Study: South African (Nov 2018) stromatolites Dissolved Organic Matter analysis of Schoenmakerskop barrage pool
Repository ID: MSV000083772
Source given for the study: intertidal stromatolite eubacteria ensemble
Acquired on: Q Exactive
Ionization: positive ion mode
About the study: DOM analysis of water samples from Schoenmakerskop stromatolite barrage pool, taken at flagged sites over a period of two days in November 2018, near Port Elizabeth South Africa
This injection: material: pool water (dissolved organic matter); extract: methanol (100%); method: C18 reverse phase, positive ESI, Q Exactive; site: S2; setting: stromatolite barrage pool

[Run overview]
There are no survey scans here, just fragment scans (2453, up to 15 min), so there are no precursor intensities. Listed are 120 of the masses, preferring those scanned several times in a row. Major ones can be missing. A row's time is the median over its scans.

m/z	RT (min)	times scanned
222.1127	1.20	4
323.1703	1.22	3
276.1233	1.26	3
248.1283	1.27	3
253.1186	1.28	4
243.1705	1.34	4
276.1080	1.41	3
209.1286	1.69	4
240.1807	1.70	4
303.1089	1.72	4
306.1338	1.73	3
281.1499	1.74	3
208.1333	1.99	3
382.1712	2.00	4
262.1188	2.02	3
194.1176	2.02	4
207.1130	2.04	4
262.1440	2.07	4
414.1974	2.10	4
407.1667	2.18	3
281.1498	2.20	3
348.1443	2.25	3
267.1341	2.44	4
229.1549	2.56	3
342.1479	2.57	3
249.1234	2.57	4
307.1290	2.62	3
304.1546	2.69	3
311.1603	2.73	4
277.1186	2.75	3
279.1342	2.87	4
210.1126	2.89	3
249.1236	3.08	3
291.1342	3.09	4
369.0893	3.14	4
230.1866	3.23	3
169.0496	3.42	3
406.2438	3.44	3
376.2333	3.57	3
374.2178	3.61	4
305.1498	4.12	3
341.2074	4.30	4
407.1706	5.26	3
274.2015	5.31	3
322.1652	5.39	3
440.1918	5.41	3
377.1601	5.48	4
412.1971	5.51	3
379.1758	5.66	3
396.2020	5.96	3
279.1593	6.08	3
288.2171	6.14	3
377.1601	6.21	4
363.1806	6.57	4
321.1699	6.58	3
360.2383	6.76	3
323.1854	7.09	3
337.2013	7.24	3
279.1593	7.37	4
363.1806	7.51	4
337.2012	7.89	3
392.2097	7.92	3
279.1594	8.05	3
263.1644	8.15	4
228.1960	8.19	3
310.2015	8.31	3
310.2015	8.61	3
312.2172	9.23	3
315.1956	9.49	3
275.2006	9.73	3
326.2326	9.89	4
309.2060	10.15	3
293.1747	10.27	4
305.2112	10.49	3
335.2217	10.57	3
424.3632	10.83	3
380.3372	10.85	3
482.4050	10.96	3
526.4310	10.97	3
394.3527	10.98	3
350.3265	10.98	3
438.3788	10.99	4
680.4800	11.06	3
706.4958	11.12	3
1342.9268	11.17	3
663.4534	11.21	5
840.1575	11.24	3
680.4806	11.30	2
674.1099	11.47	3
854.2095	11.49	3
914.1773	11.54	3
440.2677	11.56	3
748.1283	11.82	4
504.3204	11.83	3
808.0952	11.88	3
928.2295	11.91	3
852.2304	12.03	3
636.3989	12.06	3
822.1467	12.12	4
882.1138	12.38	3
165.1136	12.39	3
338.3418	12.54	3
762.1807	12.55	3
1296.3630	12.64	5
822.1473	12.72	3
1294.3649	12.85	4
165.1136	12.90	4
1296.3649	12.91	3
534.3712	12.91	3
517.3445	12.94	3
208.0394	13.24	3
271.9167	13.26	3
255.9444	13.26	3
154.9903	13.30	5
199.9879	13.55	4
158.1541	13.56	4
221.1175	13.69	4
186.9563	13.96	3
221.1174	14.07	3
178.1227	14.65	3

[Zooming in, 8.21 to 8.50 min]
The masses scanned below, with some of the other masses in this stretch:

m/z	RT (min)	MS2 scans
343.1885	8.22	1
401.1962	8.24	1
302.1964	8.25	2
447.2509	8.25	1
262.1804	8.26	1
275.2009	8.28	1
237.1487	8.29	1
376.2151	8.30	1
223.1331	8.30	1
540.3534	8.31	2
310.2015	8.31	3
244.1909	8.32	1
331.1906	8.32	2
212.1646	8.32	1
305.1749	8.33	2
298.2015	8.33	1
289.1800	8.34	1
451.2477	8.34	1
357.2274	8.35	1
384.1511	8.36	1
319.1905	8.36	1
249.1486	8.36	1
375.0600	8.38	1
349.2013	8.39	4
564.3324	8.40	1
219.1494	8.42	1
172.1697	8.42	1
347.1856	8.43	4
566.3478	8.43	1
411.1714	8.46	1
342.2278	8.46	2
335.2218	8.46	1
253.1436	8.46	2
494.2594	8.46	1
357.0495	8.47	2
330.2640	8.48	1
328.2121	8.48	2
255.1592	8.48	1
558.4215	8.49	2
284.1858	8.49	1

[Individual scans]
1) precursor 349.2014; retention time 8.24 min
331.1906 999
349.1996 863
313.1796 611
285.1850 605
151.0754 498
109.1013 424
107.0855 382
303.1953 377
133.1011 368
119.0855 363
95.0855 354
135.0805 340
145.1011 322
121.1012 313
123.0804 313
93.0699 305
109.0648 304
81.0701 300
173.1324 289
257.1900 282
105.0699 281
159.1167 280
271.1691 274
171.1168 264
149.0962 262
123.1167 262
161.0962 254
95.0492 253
Likely formula C20H28O5 ([M+H]+, ion C20H29O5+). Confidence 0.88.
Assigned peaks: 349.1996 precursor; 331.1906 C20H27O4+ (loss of H2O); 313.1796 C20H25O3+ (loss of 2 H2O); 303.1953 C19H27O3+ (loss of CH2O2); 285.1850 C19H25O2+ (loss of CH2O2 + H2O); 271.1691 C18H23O2+ (loss of C2H6O3); 257.1900 C18H25O+ (loss of C2H4O4); 173.1324 C13H17+; 171.1168 C13H15+; 161.0962 C11H13O+; 159.1167 C12H15+; 151.0754 C9H11O2+; 149.0962 C10H13O+; 145.1011 C11H13+; 135.0805 C9H11O+; 133.1011 C10H13+; 123.1167 C9H15+; 123.0804 C8H11O+; 119.0855 C9H11+; 109.1013 C8H13+; 109.0648 C7H9O+; 107.0855 C8H11+; 105.0699 C8H9+; 95.0855 C7H11+; 95.0492 C6H7O+; 93.0699 C7H9+; 81.0701 C6H9+

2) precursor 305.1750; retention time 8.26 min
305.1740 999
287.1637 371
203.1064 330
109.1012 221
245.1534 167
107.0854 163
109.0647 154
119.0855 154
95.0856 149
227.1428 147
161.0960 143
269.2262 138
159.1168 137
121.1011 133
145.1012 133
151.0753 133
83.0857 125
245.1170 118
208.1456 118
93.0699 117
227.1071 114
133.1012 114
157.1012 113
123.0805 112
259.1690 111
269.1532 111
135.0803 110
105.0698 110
Ion formula C18H25O4+; adduct and structure open. Confidence 1.00.
Assigned peaks: 305.1740 precursor; 287.1637 C18H23O3+ (loss of H2O); 269.1532 C18H21O2+ (loss of 2 H2O); 259.1690 C17H23O2+ (loss of CH2O2); 245.1534 C16H21O2+ (loss of C2H4O2); 245.1170 C15H17O3+ (loss of C3H8O); 227.1428 C16H19O+ (loss of C2H6O3); 227.1071 C15H15O2+; 208.1456 C13H20O2+•; 203.1064 C13H15O2+; 161.0960 C11H13O+; 159.1168 C12H15+; 157.1012 C12H13+; 151.0753 C9H11O2+; 145.1012 C11H13+; 135.0803 C9H11O+; 133.1012 C10H13+; 123.0805 C8H11O+; 119.0855 C9H11+; 109.1012 C8H13+; 109.0647 C7H9O+; 107.0854 C8H11+; 105.0698 C8H9+; 95.0856 C7H11+; 93.0699 C7H9+; 83.0857 C6H11+

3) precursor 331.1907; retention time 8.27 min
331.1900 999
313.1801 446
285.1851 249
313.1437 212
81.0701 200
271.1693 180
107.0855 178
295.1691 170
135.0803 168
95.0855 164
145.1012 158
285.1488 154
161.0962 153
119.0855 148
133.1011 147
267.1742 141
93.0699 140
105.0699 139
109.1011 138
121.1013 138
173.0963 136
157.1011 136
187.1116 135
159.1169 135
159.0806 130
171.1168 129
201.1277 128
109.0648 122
Ion formula C20H27O4+; adduct and structure open. Confidence 1.00.
Assigned peaks: 331.1900 precursor; 313.1801 C20H25O3+ (loss of H2O); 295.1691 C20H23O2+ (loss of 2 H2O); 285.1851 C19H25O2+ (loss of CH2O2); 285.1488 C18H21O3+ (loss of C2H6O); 271.1693 C18H23O2+ (loss of C2H4O2); 267.1742 C19H23O+ (loss of CH2O2 + H2O); 201.1277 C14H17O+; 187.1116 C13H15O+; 173.0963 C12H13O+; 171.1168 C13H15+; 161.0962 C11H13O+; 159.1169 C12H15+; 159.0806 C11H11O+; 157.1011 C12H13+; 145.1012 C11H13+; 135.0803 C9H11O+; 133.1011 C10H13+; 119.0855 C9H11+; 109.1011 C8H13+; 109.0648 C7H9O+; 107.0855 C8H11+; 105.0699 C8H9+; 95.0855 C7H11+; 93.0699 C7H9+; 81.0701 C6H9+

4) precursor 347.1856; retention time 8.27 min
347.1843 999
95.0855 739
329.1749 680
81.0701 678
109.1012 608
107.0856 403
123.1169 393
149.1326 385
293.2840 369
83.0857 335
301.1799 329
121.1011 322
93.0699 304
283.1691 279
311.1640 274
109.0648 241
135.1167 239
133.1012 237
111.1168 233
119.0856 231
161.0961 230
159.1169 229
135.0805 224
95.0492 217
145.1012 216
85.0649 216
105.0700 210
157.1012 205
Ion formula C20H27O5+; adduct and structure open. Confidence 1.00.
Assigned peaks: 347.1843 precursor; 329.1749 C20H25O4+ (loss of H2O); 311.1640 C20H23O3+ (loss of 2 H2O); 301.1799 C19H25O3+ (loss of CH2O2); 283.1691 C19H23O2+ (loss of CH2O2 + H2O); 161.0961 C11H13O+; 159.1169 C12H15+; 157.1012 C12H13+; 149.1326 C11H17+; 145.1012 C11H13+; 135.1167 C10H15+; 135.0805 C9H11O+; 133.1012 C10H13+; 123.1169 C9H15+; 119.0856 C9H11+; 111.1168 C8H15+; 109.1012 C8H13+; 109.0648 C7H9O+; 107.0856 C8H11+; 105.0700 C8H9+; 95.0855 C7H11+; 95.0492 C6H7O+; 93.0699 C7H9+; 85.0649 C5H9O+; 83.0857 C6H11+; 81.0701 C6H9+

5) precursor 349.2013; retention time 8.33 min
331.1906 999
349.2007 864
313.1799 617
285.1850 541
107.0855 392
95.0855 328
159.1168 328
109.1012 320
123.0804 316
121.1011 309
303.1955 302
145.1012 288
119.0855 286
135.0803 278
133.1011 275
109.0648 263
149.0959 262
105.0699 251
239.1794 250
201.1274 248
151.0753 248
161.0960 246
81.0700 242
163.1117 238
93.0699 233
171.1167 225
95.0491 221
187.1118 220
Likely formula C20H28O5 ([M+H]+, ion C20H29O5+). Confidence 0.87.
Assigned peaks: 349.2007 precursor; 331.1906 C20H27O4+ (loss of H2O); 313.1799 C20H25O3+ (loss of 2 H2O); 303.1955 C19H27O3+ (loss of CH2O2); 285.1850 C19H25O2+ (loss of CH2O2 + H2O); 239.1794 C18H23+; 201.1274 C14H17O+; 187.1118 C13H15O+; 171.1167 C13H15+; 163.1117 C11H15O+; 161.0960 C11H13O+; 159.1168 C12H15+; 151.0753 C9H11O2+; 149.0959 C10H13O+; 145.1012 C11H13+; 135.0803 C9H11O+; 133.1011 C10H13+; 123.0804 C8H11O+; 119.0855 C9H11+; 109.1012 C8H13+; 109.0648 C7H9O+; 107.0855 C8H11+; 105.0699 C8H9+; 95.0855 C7H11+; 95.0491 C6H7O+; 93.0699 C7H9+; 81.0700 C6H9+

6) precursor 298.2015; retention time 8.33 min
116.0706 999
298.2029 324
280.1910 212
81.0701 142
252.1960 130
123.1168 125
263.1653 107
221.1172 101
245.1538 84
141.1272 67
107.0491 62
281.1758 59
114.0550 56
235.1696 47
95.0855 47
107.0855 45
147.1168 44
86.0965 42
Likely formula C16H27NO4 ([M+H]+, ion C16H28NO4+). Confidence 0.83. Class: Carboxylic acids and derivatives.
Assigned peaks: 298.2029 precursor; 280.1910 C16H26NO3+ (loss of H2O); 252.1960 C15H26NO2+ (loss of CH2O2); 245.1538 C16H21O2+ (loss of 2 H2O + NH3); 235.1696 C15H23O2+ (loss of CH5NO2); 221.1172 C13H17O3+; 147.1168 C11H15+; 141.1272 C9H17O+; 123.1168 C9H15+; 116.0706 C5H10NO2+; 114.0550 C5H8NO2+; 107.0855 C8H11+; 107.0491 C7H7O+; 95.0855 C7H11+; 86.0965 C5H12N+; 81.0701 C6H9+

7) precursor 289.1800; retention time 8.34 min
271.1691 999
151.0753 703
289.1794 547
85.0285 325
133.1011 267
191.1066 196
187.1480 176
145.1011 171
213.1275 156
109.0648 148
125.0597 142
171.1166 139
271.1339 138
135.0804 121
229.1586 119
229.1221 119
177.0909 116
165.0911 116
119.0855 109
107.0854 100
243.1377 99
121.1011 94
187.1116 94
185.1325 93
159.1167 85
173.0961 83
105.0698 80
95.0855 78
Ion formula C18H25O3+; adduct and structure open. Confidence 1.00.
Assigned peaks: 289.1794 precursor; 271.1691 C18H23O2+ (loss of H2O); 243.1377 C16H19O2+ (loss of C2H6O); 229.1586 C16H21O+ (loss of C2H4O2); 229.1221 C15H17O2+ (loss of C3H8O); 213.1275 C15H17O+ (loss of C3H8O2); 191.1066 C12H15O2+ (loss of C6H10O); 187.1480 C14H19+; 187.1116 C13H15O+; 185.1325 C14H17+; 177.0909 C11H13O2+; 173.0961 C12H13O+; 171.1166 C13H15+; 165.0911 C10H13O2+; 159.1167 C12H15+; 151.0753 C9H11O2+; 145.1011 C11H13+; 135.0804 C9H11O+; 133.1011 C10H13+; 125.0597 C7H9O2+; 119.0855 C9H11+; 109.0648 C7H9O+; 107.0854 C8H11+; 105.0698 C8H9+; 95.0855 C7H11+; 85.0285 C4H5O2+

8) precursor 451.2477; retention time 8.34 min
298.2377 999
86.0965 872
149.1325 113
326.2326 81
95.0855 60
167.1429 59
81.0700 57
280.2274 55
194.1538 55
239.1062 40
By mass alone: 167.1429 C11H19O+, 149.1325 C11H17+, 95.0855 C7H11+, 86.0965 C5H12N+, 81.0700 C6H9+. Often a marker: 86.0965 (leucine or isoleucine immonium); isomers are possible. Candidate ion formulas, none certain: C20H39N2O7S+ 0.13. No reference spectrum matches.

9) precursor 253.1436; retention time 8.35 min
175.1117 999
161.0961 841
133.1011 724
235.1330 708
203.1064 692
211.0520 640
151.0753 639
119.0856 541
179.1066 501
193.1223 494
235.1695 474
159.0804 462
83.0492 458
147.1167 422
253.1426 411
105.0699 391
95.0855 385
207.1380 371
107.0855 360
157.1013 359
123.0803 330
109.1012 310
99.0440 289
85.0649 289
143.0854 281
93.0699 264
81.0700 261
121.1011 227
Ion formula C14H21O4+; adduct and structure open. Confidence 1.00.
Assigned peaks: 253.1426 precursor; 235.1330 C14H19O3+ (loss of H2O); 207.1380 C13H19O2+ (loss of CH2O2); 203.1064 C13H15O2+; 193.1223 C12H17O2+ (loss of C2H4O2); 179.1066 C11H15O2+ (loss of C3H6O2); 175.1117 C12H15O+ (loss of C2H6O3); 161.0961 C11H13O+ (loss of C3H8O3); 159.0804 C11H11O+; 157.1013 C12H13+; 151.0753 C9H11O2+; 147.1167 C11H15+; 143.0854 C11H11+; 133.1011 C10H13+; 123.0803 C8H11O+; 119.0856 C9H11+; 109.1012 C8H13+; 107.0855 C8H11+; 105.0699 C8H9+; 99.0440 C5H7O2+; 95.0855 C7H11+; 93.0699 C7H9+; 85.0649 C5H9O+; 83.0492 C5H7O+; 81.0700 C6H9+

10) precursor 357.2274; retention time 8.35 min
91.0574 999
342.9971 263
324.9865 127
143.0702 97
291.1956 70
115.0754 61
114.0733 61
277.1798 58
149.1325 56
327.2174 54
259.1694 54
By mass alone: 149.1325 C11H17+, 143.0702 C7H11O3+, 115.0754 C6H11O2+. No confident formula. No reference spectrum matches.

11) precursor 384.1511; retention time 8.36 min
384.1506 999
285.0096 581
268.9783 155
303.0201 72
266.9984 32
Reads as siloxane background ion. Confidence 0.95.

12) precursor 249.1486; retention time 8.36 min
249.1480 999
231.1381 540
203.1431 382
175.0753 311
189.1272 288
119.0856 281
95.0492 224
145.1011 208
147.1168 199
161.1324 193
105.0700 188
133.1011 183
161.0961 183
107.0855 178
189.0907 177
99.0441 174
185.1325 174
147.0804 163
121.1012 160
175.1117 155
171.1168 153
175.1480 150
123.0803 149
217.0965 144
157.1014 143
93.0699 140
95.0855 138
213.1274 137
Ion formula C15H21O3+; adduct and structure open. Confidence 1.00. Class: Prenol lipids.
Assigned peaks: 249.1480 precursor; 231.1381 C15H19O2+ (loss of H2O); 213.1274 C15H17O+ (loss of 2 H2O); 203.1431 C14H19O+ (loss of CH2O2); 189.1272 C13H17O+ (loss of C2H4O2); 189.0907 C12H13O2+ (loss of C3H8O); 185.1325 C14H17+ (loss of CH2O2 + H2O); 175.1480 C13H19+ (loss of C2H2O3); 175.1117 C12H15O+ (loss of C3H6O2); 175.0753 C11H11O2+ (loss of C4H10O); 171.1168 C13H15+ (loss of C2H6O3); 161.1324 C12H17+ (loss of C3H4O3); 161.0961 C11H13O+ (loss of C4H8O2); 157.1014 C12H13+ (loss of C3H8O3); 147.1168 C11H15+; 147.0804 C10H11O+; 145.1011 C11H13+; 133.1011 C10H13+; 123.0803 C8H11O+; 119.0856 C9H11+; 107.0855 C8H11+; 105.0700 C8H9+; 99.0441 C5H7O2+; 95.0855 C7H11+; 95.0492 C6H7O+; 93.0699 C7H9+

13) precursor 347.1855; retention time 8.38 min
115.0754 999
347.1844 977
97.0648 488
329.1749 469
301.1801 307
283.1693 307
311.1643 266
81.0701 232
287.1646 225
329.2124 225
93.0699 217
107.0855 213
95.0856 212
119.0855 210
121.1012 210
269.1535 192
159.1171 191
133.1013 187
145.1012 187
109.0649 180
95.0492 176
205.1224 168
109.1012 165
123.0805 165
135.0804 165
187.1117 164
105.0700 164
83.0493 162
Ion formula C20H27O5+; adduct and structure open. Confidence 1.00.
Assigned peaks: 347.1844 precursor; 329.1749 C20H25O4+ (loss of H2O); 311.1643 C20H23O3+ (loss of 2 H2O); 301.1801 C19H25O3+ (loss of CH2O2); 287.1646 C18H23O3+ (loss of C2H4O2); 283.1693 C19H23O2+ (loss of CH2O2 + H2O); 269.1535 C18H21O2+ (loss of C2H6O3); 205.1224 C13H17O2+; 187.1117 C13H15O+; 159.1171 C12H15+; 145.1012 C11H13+; 135.0804 C9H11O+; 133.1013 C10H13+; 123.0805 C8H11O+; 119.0855 C9H11+; 115.0754 C6H11O2+; 109.1012 C8H13+; 109.0649 C7H9O+; 107.0855 C8H11+; 105.0700 C8H9+; 97.0648 C6H9O+; 95.0856 C7H11+; 95.0492 C6H7O+; 93.0699 C7H9+; 83.0493 C5H7O+; 81.0701 C6H9+

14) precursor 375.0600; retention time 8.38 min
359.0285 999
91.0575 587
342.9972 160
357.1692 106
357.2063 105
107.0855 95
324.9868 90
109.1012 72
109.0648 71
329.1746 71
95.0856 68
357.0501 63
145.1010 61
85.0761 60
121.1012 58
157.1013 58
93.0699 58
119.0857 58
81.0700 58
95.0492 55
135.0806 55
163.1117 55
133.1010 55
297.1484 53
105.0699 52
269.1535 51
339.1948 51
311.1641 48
By mass alone: 163.1117 C11H15O+, 157.1013 C12H13+, 145.1010 C11H13+, 135.0806 C9H11O+, 133.1010 C10H13+, 119.0857 C9H11+, 109.1012 C8H13+, 109.0648 C7H9O+, 107.0855 C8H11+, 105.0699 C8H9+, 95.0856 C7H11+, 95.0492 C6H7O+, 93.0699 C7H9+, 85.0761 C4H9N2+, 81.0700 C6H9+. Candidate ion formulas, none certain: C12H15N4O8S+ 0.12. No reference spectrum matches.

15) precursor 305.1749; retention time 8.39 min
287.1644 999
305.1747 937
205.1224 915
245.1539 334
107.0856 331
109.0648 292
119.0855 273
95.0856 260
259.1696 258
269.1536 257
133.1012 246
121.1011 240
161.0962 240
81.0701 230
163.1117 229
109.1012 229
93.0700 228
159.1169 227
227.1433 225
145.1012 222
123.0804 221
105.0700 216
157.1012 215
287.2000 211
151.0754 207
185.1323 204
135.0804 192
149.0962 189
Ion formula C18H25O4+; adduct and structure open. Confidence 1.00.
Assigned peaks: 305.1747 precursor; 287.1644 C18H23O3+ (loss of H2O); 269.1536 C18H21O2+ (loss of 2 H2O); 259.1696 C17H23O2+ (loss of CH2O2); 245.1539 C16H21O2+ (loss of C2H4O2); 227.1433 C16H19O+ (loss of C2H6O3); 205.1224 C13H17O2+; 185.1323 C14H17+; 163.1117 C11H15O+; 161.0962 C11H13O+; 159.1169 C12H15+; 157.1012 C12H13+; 151.0754 C9H11O2+; 149.0962 C10H13O+; 145.1012 C11H13+; 135.0804 C9H11O+; 133.1012 C10H13+; 123.0804 C8H11O+; 119.0855 C9H11+; 109.1012 C8H13+; 109.0648 C7H9O+; 107.0856 C8H11+; 105.0700 C8H9+; 95.0856 C7H11+; 93.0700 C7H9+; 81.0701 C6H9+

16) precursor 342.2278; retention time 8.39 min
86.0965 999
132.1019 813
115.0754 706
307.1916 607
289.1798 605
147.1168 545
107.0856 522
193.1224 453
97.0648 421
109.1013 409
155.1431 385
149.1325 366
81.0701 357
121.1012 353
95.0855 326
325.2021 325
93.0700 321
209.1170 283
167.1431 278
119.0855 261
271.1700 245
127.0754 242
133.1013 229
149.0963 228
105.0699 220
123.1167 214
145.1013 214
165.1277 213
Ion formula C18H32NO5+; adduct and structure open. Confidence 0.98.
Assigned peaks: 289.1798 C18H25O3+ (loss of 2 H2O + NH3); 271.1700 C18H23O2+; 209.1170 C12H17O3+; 193.1224 C12H17O2+; 167.1431 C11H19O+; 165.1277 C11H17O+; 155.1431 C10H19O+; 149.1325 C11H17+; 149.0963 C10H13O+; 147.1168 C11H15+; 145.1013 C11H13+; 133.1013 C10H13+; 127.0754 C7H11O2+; 123.1167 C9H15+; 119.0855 C9H11+; 115.0754 C6H11O2+; 109.1013 C8H13+; 107.0856 C8H11+; 105.0699 C8H9+; 97.0648 C6H9O+; 95.0855 C7H11+; 93.0700 C7H9+; 81.0701 C6H9+

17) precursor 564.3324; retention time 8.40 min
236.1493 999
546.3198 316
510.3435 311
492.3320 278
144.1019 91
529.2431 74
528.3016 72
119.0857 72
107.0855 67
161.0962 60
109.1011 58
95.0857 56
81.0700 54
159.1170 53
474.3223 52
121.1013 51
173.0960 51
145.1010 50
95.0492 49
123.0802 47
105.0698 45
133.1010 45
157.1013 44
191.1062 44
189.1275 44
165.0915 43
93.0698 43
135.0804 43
By mass alone: 159.1170 C12H15+, 145.1010 C11H13+, 144.1019 C7H14NO2+, 119.0857 C9H11+, 109.1011 C8H13+, 107.0855 C8H11+, 95.0857 C7H11+, 81.0700 C6H9+. No confident formula. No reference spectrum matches.

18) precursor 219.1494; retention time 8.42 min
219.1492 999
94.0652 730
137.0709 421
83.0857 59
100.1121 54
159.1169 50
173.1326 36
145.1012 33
Likely 1-cyclohexyl-3-phenylurea, O=C(Nc1ccccc1)NC1CCCCC1 (C13H18N2O, [M+H]+). Confidence 0.77. Class: Benzene and substituted derivatives.
Structure candidates for C13H18N2O [M+H]+, most likely first: 1-cyclohexyl-3-phenylurea, O=C(Nc1ccccc1)NC1CCCCC1: 77%; none of these: 23%
Assigned peaks: 219.1492 precursor; 159.1169 C12H15+ (loss of CH4N2O); 145.1012 C11H13+ (loss of C2H6N2O); 137.0709 C7H9N2O+ (loss of C6H10); 100.1121 C6H14N+; 94.0652 C6H8N+; 83.0857 C6H11+

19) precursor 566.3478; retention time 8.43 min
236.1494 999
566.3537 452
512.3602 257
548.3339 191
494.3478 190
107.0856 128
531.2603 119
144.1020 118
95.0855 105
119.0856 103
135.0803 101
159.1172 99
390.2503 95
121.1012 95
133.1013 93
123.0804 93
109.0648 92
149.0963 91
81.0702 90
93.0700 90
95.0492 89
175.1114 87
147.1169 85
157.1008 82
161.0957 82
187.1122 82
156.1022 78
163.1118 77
Candidate ion formulas, none certain: C34H48NO6+ 0.90. Assuming C34H48NO6+: assigned product ions: 236.1494 C10H22NO5+, 187.1122 C13H15O+, 175.1114 C12H15O+, 163.1118 C11H15O+, 161.0957 C11H13O+, 159.1172 C12H15+, 157.1008 C12H13+, 156.1022 C8H14NO2+, 149.0963 C10H13O+, 147.1169 C11H15+, 144.1020 C7H14NO2+, 135.0803 C9H11O+, 133.1013 C10H13+, 123.0804 C8H11O+, 119.0856 C9H11+, 109.0648 C7H9O+, 107.0856 C8H11+, 95.0855 C7H11+, 95.0492 C6H7O+, 93.0700 C7H9+, 81.0702 C6H9+. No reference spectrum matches.

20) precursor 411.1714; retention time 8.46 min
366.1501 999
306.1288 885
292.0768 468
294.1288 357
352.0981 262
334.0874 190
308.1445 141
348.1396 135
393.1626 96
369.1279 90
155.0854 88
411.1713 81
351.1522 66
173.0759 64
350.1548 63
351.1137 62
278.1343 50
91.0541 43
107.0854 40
Mass differences fit CH3NO to 366.1501, C3H9N to 352.0981. By mass alone: 155.0854 C12H11+. Candidate ion formulas, none certain: C23H24FN2O4+ 0.11. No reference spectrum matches.

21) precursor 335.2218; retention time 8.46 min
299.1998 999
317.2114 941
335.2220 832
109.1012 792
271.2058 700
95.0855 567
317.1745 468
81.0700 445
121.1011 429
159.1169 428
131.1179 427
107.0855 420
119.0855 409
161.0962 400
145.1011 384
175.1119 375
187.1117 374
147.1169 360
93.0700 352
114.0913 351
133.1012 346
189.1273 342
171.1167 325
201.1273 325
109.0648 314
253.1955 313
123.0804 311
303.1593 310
Likely formula C20H30O4 ([M+H]+, ion C20H31O4+). Confidence 0.74.
Assigned peaks: 335.2220 precursor; 317.2114 C20H29O3+ (loss of H2O); 299.1998 C20H27O2+ (loss of 2 H2O); 271.2058 C19H27O+ (loss of CH2O2 + H2O); 253.1955 C19H25+; 201.1273 C14H17O+; 189.1273 C13H17O+; 187.1117 C13H15O+; 175.1119 C12H15O+; 171.1167 C13H15+; 161.0962 C11H13O+; 159.1169 C12H15+; 147.1169 C11H15+; 145.1011 C11H13+; 133.1012 C10H13+; 123.0804 C8H11O+; 119.0855 C9H11+; 109.1012 C8H13+; 109.0648 C7H9O+; 107.0855 C8H11+; 95.0855 C7H11+; 93.0700 C7H9+; 81.0700 C6H9+

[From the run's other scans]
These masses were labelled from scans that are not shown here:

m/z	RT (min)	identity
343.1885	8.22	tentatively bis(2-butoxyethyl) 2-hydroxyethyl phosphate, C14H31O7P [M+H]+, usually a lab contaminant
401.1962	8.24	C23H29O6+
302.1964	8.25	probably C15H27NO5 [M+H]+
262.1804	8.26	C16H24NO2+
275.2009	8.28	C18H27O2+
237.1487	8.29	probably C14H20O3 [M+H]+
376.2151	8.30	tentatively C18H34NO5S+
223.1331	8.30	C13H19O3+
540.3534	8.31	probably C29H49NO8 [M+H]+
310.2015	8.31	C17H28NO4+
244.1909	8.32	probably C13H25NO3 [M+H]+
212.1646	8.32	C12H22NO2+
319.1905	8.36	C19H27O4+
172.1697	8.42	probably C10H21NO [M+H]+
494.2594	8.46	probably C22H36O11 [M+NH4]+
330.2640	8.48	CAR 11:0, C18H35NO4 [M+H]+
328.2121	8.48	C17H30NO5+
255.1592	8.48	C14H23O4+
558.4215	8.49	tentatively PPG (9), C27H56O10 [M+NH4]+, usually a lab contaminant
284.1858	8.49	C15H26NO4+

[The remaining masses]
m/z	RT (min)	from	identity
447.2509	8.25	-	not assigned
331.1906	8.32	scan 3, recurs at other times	C20H27O4+ (perhaps background, or a peak's tail)
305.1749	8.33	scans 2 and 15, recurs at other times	C18H25O4+ (perhaps background, or a peak's tail)
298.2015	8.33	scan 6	probably C16H27NO4 [M+H]+
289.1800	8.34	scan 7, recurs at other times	C18H25O3+ (perhaps background, or a peak's tail)
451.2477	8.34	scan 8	not assigned
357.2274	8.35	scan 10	not assigned
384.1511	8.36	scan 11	probably a siloxane background ion
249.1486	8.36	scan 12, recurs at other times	C15H21O3+ (perhaps background, or a peak's tail)
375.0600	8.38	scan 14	not assigned
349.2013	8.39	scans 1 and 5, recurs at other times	probably C20H28O5 [M+H]+ (perhaps background, or a peak's tail)
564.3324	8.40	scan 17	not assigned
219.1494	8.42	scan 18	likely 1-cyclohexyl-3-phenylurea, C13H18N2O [M+H]+
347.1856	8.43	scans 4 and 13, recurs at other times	C20H27O5+ (perhaps background, or a peak's tail)
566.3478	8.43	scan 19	not assigned
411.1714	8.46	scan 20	not assigned
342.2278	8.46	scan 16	C18H32NO5+
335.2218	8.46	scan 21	probably C20H30O4 [M+H]+
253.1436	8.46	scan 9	C14H21O4+
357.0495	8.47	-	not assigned